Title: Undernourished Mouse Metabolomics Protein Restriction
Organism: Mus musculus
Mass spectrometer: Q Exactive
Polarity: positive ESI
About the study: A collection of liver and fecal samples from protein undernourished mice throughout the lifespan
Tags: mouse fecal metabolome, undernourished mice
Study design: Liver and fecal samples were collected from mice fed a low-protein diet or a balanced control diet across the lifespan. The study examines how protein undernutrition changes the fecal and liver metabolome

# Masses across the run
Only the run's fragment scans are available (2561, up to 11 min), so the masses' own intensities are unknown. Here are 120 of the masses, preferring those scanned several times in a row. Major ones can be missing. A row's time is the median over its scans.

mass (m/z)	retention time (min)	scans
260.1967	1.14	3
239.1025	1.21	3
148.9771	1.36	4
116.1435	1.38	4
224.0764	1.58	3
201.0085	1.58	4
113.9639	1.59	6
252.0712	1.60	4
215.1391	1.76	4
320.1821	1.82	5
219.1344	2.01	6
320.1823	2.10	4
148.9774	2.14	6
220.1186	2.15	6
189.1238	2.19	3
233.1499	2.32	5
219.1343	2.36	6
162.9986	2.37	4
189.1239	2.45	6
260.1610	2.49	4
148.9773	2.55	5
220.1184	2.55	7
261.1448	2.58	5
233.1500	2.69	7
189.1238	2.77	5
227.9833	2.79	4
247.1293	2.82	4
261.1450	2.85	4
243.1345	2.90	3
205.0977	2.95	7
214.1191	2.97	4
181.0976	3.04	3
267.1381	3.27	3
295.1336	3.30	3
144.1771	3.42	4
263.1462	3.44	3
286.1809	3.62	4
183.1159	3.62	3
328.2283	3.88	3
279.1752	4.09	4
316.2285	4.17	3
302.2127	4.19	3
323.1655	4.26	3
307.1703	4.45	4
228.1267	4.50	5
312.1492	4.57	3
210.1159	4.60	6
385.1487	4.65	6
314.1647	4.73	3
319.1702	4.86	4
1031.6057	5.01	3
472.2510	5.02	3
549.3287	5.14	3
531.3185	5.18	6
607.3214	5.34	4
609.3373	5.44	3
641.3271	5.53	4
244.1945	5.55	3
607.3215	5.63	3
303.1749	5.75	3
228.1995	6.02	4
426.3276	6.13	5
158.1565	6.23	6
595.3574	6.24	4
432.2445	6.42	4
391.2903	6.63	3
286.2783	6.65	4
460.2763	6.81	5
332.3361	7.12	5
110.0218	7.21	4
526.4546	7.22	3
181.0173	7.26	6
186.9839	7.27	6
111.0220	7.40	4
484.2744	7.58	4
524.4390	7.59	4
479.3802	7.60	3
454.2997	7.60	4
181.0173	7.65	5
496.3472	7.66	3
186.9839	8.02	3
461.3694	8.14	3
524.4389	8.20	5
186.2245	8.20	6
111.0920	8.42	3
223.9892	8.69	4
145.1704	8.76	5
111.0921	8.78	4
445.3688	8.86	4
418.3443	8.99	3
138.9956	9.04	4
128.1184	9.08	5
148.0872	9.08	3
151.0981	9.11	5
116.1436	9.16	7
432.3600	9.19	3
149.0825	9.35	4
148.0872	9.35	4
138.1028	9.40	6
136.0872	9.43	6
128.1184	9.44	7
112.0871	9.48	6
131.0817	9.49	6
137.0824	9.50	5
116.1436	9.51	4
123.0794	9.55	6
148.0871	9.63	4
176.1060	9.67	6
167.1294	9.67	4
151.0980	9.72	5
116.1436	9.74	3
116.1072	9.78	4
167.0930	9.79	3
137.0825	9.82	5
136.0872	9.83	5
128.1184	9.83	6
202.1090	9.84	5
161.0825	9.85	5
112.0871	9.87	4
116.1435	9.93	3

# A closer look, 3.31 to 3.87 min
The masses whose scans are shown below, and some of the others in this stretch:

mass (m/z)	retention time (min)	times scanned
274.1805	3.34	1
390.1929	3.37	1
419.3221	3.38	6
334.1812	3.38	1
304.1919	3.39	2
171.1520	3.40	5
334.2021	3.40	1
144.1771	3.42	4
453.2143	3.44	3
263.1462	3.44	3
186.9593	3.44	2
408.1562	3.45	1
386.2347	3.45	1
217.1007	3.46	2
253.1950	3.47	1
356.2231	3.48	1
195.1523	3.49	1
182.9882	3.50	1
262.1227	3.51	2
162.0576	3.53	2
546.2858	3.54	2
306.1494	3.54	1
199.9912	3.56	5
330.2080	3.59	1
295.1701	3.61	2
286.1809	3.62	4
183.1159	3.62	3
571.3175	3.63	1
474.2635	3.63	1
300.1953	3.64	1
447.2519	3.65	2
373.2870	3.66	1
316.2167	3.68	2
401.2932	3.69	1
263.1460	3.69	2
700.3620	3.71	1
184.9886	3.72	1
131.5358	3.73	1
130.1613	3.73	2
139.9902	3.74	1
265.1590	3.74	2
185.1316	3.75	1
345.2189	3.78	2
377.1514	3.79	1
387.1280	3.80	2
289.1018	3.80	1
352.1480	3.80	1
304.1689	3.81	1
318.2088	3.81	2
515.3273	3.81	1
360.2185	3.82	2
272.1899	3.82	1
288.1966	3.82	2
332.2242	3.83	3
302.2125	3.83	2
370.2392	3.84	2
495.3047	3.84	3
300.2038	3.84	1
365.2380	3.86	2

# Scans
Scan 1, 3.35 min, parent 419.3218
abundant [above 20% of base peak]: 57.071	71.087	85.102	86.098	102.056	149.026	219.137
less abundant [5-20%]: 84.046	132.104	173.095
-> Low-mass fragments fit 86.098 C5H12N+, 85.102 C6H13+, 84.046 C4H6NO+, 71.087 C5H11+, 57.071 C4H9+.

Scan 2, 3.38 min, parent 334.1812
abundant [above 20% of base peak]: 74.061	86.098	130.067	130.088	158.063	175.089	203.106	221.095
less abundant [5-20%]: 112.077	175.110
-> Likely formula C14H27N3O4S ([M+H]+, ion C14H28N3O4S+). This scan alone may not settle the call.
Assigned peaks: m/z 221.095 C8H17N2O3S+; m/z 175.110 C10H13N3+•; m/z 175.089 C7H15N2OS+; m/z 158.063 C7H12NOS+; m/z 86.098 C5H12N+; m/z 74.061 C3H8NO+
Ranked candidates for C14H27N3O4S [M+H]+: Ala-Ile-Met, CCC(C)C(NC(=O)C(C)N)C(=O)NC(CCSC)C(=O)O 23%; Ala-Leu-Met, CSCCC(NC(=O)C(CC(C)C)NC(=O)C(C)N)C(=O)O 6%; something else 71%

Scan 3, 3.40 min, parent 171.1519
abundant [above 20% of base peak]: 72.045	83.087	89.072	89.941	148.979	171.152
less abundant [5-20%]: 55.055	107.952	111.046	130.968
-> Low-mass fragments fit 89.072 C3H9N2O+, 83.087 C6H11+, 72.045 C3H6NO+, 55.055 C4H7+.

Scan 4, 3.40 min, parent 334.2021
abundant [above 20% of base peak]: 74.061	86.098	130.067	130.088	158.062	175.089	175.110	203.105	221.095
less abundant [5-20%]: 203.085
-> Low-mass fragments fit 86.098 C5H12N+, 74.061 C3H8NO+.

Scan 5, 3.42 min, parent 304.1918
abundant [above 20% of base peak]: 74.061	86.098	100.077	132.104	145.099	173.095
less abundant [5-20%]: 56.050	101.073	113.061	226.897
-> Low-mass fragments fit 74.061 C3H8NO+, 56.050 C3H6N+.

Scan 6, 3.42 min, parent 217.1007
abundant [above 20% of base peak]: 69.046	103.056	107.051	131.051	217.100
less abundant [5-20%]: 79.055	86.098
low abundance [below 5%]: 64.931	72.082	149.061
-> Low-mass fragments fit 79.055 C6H7+, 72.082 C4H10N+, 69.046 C3H5N2+.

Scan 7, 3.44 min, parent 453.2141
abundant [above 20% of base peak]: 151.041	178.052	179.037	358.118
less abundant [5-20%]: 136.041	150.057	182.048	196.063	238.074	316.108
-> No confident match or formula.

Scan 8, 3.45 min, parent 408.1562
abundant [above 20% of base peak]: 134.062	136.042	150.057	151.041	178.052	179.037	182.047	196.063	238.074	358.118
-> Unknown.

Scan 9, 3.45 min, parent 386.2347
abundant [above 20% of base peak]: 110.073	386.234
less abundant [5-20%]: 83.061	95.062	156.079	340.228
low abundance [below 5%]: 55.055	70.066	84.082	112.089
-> Losses from the precursor: CH2O2 to 340.228. Low-mass fragments fit 83.061 C4H7N2+.

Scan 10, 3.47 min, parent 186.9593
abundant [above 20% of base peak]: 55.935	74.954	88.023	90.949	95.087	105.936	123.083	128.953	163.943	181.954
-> Reads as inorganic or metal-containing ion.

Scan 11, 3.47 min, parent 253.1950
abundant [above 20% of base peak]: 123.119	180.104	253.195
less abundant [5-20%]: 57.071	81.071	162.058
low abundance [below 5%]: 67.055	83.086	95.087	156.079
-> Tentative composition C19H25+. The call may need more than this one scan.

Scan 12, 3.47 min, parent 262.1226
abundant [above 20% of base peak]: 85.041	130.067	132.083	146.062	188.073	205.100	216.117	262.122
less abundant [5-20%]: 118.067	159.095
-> Tentative composition C10H20N3O3S+.
Assigned peaks: m/z 262.122 C10H20N3O3S+ (precursor); m/z 216.117 C9H18N3OS+; m/z 205.100 C8H17N2O2S+; m/z 188.073 C8H14NO2S+; m/z 159.095 C7H15N2S+; m/z 85.041 C3H5N2O+

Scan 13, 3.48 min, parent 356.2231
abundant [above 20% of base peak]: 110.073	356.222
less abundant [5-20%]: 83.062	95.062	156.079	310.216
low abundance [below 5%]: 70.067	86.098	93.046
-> Losses from the precursor: CH2O2 to 310.216. Low-mass fragments fit 83.062 C4H7N2+.

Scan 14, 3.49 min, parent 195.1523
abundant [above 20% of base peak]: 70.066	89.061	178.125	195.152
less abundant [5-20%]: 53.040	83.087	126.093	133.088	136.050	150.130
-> Losses from the precursor: NH3 to 178.125. Low-mass fragments fit 53.040 C4H5+.

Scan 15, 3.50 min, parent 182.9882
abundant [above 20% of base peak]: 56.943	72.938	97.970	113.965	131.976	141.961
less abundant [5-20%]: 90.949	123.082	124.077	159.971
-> Reads as inorganic or metal-containing ion.

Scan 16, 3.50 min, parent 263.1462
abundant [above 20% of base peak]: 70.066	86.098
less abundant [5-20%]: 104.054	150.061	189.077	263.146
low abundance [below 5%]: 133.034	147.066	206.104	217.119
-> No annotation.

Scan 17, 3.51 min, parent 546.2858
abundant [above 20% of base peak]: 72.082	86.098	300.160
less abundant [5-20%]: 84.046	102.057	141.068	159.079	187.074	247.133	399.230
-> Low-mass fragments fit 86.098 C5H12N+, 84.046 C4H6NO+, 72.082 C4H10N+.

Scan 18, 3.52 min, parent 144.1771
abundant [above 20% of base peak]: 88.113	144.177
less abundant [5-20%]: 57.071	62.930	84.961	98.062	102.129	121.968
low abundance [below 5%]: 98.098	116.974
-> Losses from the precursor: C3H6 to 102.129, C4H8 to 88.113. Low-mass fragments fit 88.113 C5H14N+, 57.071 C4H9+.

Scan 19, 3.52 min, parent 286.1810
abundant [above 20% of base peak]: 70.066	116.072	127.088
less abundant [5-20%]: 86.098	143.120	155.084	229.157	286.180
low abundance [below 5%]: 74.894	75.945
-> Tentative composition C18H24NO2+. The call may need more than this one scan.
Assigned peaks: m/z 286.180 C18H24NO2+ (precursor); m/z 229.157 C16H21O+; m/z 86.098 C5H12N+; m/z 70.066 C4H8N+

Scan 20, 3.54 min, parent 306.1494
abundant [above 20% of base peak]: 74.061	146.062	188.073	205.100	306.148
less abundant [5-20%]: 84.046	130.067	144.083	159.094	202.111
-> Likely formula C12H23N3O4S ([M+H]+, ion C12H24N3O4S+). This scan alone may not settle the call.
Assigned peaks: m/z 306.148 C12H24N3O4S+ (precursor); m/z 205.100 C8H17N2O2S+; m/z 202.111 C12H14N2O+•; m/z 188.073 C8H14NO2S+; m/z 144.083 C7H14NS+; m/z 74.061 C3H8NO+
Ranked candidates for C12H23N3O4S [M+H]+: Val-Gly-Met, CSCCC(NC(=O)CNC(=O)C(N)C(C)C)C(=O)O 17%; Gly-Val-Met, CSCCC(NC(=O)C(NC(=O)CN)C(C)C)C(=O)O 7%; something else 76%

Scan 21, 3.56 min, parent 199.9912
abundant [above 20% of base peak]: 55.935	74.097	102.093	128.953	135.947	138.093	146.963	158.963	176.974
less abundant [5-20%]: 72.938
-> Reads as inorganic or metal-containing ion.

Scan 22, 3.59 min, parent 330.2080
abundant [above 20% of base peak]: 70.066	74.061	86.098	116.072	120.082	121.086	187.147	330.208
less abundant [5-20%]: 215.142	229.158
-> Tentative composition C20H28NO3+.
Assigned peaks: m/z 330.208 C20H28NO3+ (precursor); m/z 229.158 C16H21O+; m/z 215.142 C15H19O+; m/z 121.086 C5H13O3+; m/z 86.098 C5H12N+; m/z 74.061 C3H8NO+; m/z 70.066 C4H8N+

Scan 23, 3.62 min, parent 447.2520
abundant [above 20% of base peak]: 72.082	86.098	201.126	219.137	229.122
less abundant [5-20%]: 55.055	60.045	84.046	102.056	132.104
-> Low-mass fragments fit 86.098 C5H12N+, 72.082 C4H10N+, 60.045 C2H6NO+, 55.055 C4H7+.

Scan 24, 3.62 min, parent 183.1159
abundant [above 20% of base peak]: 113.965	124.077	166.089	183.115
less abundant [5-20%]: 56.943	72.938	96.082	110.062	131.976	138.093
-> Losses from the precursor: NH3 to 166.089. Low-mass fragments fit 96.082 C6H10N+.

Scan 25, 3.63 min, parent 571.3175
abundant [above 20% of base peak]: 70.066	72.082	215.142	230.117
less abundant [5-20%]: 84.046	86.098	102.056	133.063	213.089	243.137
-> Low-mass fragments fit 86.098 C5H12N+, 84.046 C4H6NO+, 72.082 C4H10N+, 70.066 C4H8N+.

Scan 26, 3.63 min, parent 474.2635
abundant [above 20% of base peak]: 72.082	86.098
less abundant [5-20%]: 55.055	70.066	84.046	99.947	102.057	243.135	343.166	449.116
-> Tentative formulas, best first: C23H41NO7P+, score 0.27. Low-mass fragments fit 86.098 C5H12N+, 84.046 C4H6NO+, 72.082 C4H10N+, 70.066 C4H8N+, 55.055 C4H7+.

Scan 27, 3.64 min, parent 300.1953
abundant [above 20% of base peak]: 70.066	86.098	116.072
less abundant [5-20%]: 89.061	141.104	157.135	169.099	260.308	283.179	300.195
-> Low-mass fragments fit 89.061 C4H9O2+, 86.098 C5H12N+, 70.066 C4H8N+.

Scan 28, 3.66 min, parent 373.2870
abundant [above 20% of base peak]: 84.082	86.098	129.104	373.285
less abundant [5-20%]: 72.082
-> Likely formula C23H36N2O2 ([M+H]+, ion C23H37N2O2+).
Assigned peaks: m/z 373.285 C23H37N2O2+ (precursor); m/z 86.098 C5H12N+; m/z 84.082 C5H10N+; m/z 72.082 C4H10N+

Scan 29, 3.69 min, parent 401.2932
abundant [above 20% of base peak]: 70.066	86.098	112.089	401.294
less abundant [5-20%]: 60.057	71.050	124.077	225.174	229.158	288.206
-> Low-mass fragments fit 86.098 C5H12N+, 71.050 C4H7O+, 70.066 C4H8N+.

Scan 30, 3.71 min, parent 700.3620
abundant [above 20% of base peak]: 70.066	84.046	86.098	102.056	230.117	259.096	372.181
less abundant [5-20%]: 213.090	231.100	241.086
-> Low-mass fragments fit 86.098 C5H12N+, 84.046 C4H6NO+, 70.066 C4H8N+.

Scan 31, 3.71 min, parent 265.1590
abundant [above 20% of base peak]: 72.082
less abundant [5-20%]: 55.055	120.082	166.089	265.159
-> Tentative composition C11H25N2O3S+.
Assigned peaks: m/z 265.159 C11H25N2O3S+ (precursor); m/z 166.089 C6H16NO2S+; m/z 72.082 C4H10N+; m/z 55.055 C4H7+

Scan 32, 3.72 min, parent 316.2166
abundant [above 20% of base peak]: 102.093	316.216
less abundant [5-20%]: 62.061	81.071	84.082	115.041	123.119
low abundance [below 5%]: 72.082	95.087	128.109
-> Low-mass fragments fit 84.082 C5H10N+, 81.071 C6H9+, 62.061 C2H8NO+.

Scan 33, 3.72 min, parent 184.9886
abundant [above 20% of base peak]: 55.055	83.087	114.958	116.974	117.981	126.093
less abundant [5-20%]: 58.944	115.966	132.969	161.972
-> Reads as inorganic or metal-containing ion.

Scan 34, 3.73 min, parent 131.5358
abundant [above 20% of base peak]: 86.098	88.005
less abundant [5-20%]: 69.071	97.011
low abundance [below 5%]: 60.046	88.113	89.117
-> Not annotated.

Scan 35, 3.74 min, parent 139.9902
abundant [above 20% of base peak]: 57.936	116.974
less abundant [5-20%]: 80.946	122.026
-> Reads as inorganic or metal-containing ion. This scan alone may not settle the call.

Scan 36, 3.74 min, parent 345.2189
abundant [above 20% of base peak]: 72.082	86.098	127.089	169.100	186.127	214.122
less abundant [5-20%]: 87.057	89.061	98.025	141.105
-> Likely formula C20H28N2O3 ([M+H]+, ion C20H29N2O3+). This scan alone may not settle the call.
Assigned peaks: m/z 214.122 C14H16NO+; m/z 186.127 C13H16N+; m/z 169.100 C13H13+; m/z 86.098 C5H12N+; m/z 72.082 C4H10N+

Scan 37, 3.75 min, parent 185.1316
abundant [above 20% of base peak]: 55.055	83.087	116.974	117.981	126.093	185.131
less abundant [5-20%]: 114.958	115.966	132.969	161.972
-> Low-mass fragments fit 83.087 C6H11+, 55.055 C4H7+.

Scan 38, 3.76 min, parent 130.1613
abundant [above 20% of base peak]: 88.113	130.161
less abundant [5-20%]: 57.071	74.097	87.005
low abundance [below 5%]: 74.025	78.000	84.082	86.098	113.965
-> Losses from the precursor: C3H6 to 88.113, C4H8 to 74.097. Low-mass fragments fit 88.113 C5H14N+, 74.097 C4H12N+, 57.071 C4H9+.

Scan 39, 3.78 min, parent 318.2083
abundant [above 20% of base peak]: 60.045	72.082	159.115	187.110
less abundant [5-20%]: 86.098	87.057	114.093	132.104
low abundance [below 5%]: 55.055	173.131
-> Low-mass fragments fit 86.098 C5H12N+, 72.082 C4H10N+, 60.045 C2H6NO+.

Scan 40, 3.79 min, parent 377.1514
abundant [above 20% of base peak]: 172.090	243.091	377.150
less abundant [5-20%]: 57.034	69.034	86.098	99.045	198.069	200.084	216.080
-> Tentative formulas, best first: C22H21N2O4+, score 0.13. Low-mass fragments fit 86.098 C5H12N+, 69.034 C4H5O+, 57.034 C3H5O+.

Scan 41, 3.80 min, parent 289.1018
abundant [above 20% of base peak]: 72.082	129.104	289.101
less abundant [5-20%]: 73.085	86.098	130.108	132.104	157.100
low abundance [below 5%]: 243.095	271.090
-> Low-mass fragments fit 86.098 C5H12N+, 72.082 C4H10N+.

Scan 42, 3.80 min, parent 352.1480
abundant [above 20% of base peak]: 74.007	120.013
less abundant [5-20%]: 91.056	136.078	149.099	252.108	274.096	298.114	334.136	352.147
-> Tentative composition C17H20F2N3O3+. This scan alone may not settle the call.
Assigned peaks: m/z 352.147 C17H20F2N3O3+ (precursor); m/z 334.136 C17H18F2N3O2+; m/z 298.114 C17H14F2N3+; m/z 252.108 C13H14F2N2O+•; m/z 136.078 C5H11FNO2+; m/z 91.056 C4H8FO+

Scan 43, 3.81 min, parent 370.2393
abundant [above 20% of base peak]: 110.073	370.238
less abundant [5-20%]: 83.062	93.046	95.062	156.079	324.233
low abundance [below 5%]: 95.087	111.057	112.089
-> Losses from the precursor: CH2O2 to 324.233. Low-mass fragments fit 83.062 C4H7N2+.

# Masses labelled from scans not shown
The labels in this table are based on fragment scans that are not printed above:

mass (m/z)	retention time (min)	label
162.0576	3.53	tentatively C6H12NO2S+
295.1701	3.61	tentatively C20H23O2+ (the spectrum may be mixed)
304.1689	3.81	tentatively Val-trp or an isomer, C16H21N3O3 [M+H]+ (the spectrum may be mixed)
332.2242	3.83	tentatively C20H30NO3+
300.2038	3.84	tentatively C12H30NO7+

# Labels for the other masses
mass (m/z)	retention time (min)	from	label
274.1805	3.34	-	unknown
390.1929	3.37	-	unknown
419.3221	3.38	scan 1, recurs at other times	unknown (perhaps background, or a peak's tail)
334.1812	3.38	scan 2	probably C14H27N3O4S [M+H]+
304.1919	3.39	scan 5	unknown
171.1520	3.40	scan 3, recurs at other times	unknown (perhaps background, or a peak's tail)
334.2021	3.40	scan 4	unknown
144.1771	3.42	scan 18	unknown
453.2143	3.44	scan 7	unknown
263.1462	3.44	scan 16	unknown
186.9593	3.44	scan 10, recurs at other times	probably an inorganic or metal-containing ion (perhaps background, or a peak's tail)
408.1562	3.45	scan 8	unknown
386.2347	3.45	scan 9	unknown
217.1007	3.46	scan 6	unknown
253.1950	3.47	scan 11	tentatively C19H25+
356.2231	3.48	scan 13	unknown
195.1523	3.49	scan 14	unknown
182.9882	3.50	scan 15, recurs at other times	probably an inorganic or metal-containing ion (perhaps background, or a peak's tail)
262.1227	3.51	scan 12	tentatively C10H20N3O3S+
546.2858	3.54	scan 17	unknown
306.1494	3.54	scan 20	probably C12H23N3O4S [M+H]+
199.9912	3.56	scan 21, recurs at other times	probably an inorganic or metal-containing ion (perhaps background, or a peak's tail)
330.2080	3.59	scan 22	tentatively C20H28NO3+
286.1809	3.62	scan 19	tentatively C18H24NO2+
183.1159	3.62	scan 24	unknown
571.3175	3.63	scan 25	unknown
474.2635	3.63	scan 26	unknown
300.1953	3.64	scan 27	unknown
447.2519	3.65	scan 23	unknown
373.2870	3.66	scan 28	probably C23H36N2O2 [M+H]+
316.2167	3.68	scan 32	unknown
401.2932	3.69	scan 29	unknown
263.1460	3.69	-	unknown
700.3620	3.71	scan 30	unknown
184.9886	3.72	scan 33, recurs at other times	probably an inorganic or metal-containing ion (perhaps background, or a peak's tail)
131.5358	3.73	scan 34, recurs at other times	unknown (perhaps background, or a peak's tail)
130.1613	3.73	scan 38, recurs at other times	unknown (perhaps background, or a peak's tail)
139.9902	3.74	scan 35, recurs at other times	probably an inorganic or metal-containing ion (perhaps background, or a peak's tail)
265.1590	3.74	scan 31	tentatively C11H25N2O3S+
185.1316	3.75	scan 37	unknown
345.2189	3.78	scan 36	probably C20H28N2O3 [M+H]+
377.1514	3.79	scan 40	unknown
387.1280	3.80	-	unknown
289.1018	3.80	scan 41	unknown
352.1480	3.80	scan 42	tentatively C17H20F2N3O3+
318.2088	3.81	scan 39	unknown
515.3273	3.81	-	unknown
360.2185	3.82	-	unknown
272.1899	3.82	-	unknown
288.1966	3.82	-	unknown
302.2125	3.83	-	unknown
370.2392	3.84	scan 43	unknown
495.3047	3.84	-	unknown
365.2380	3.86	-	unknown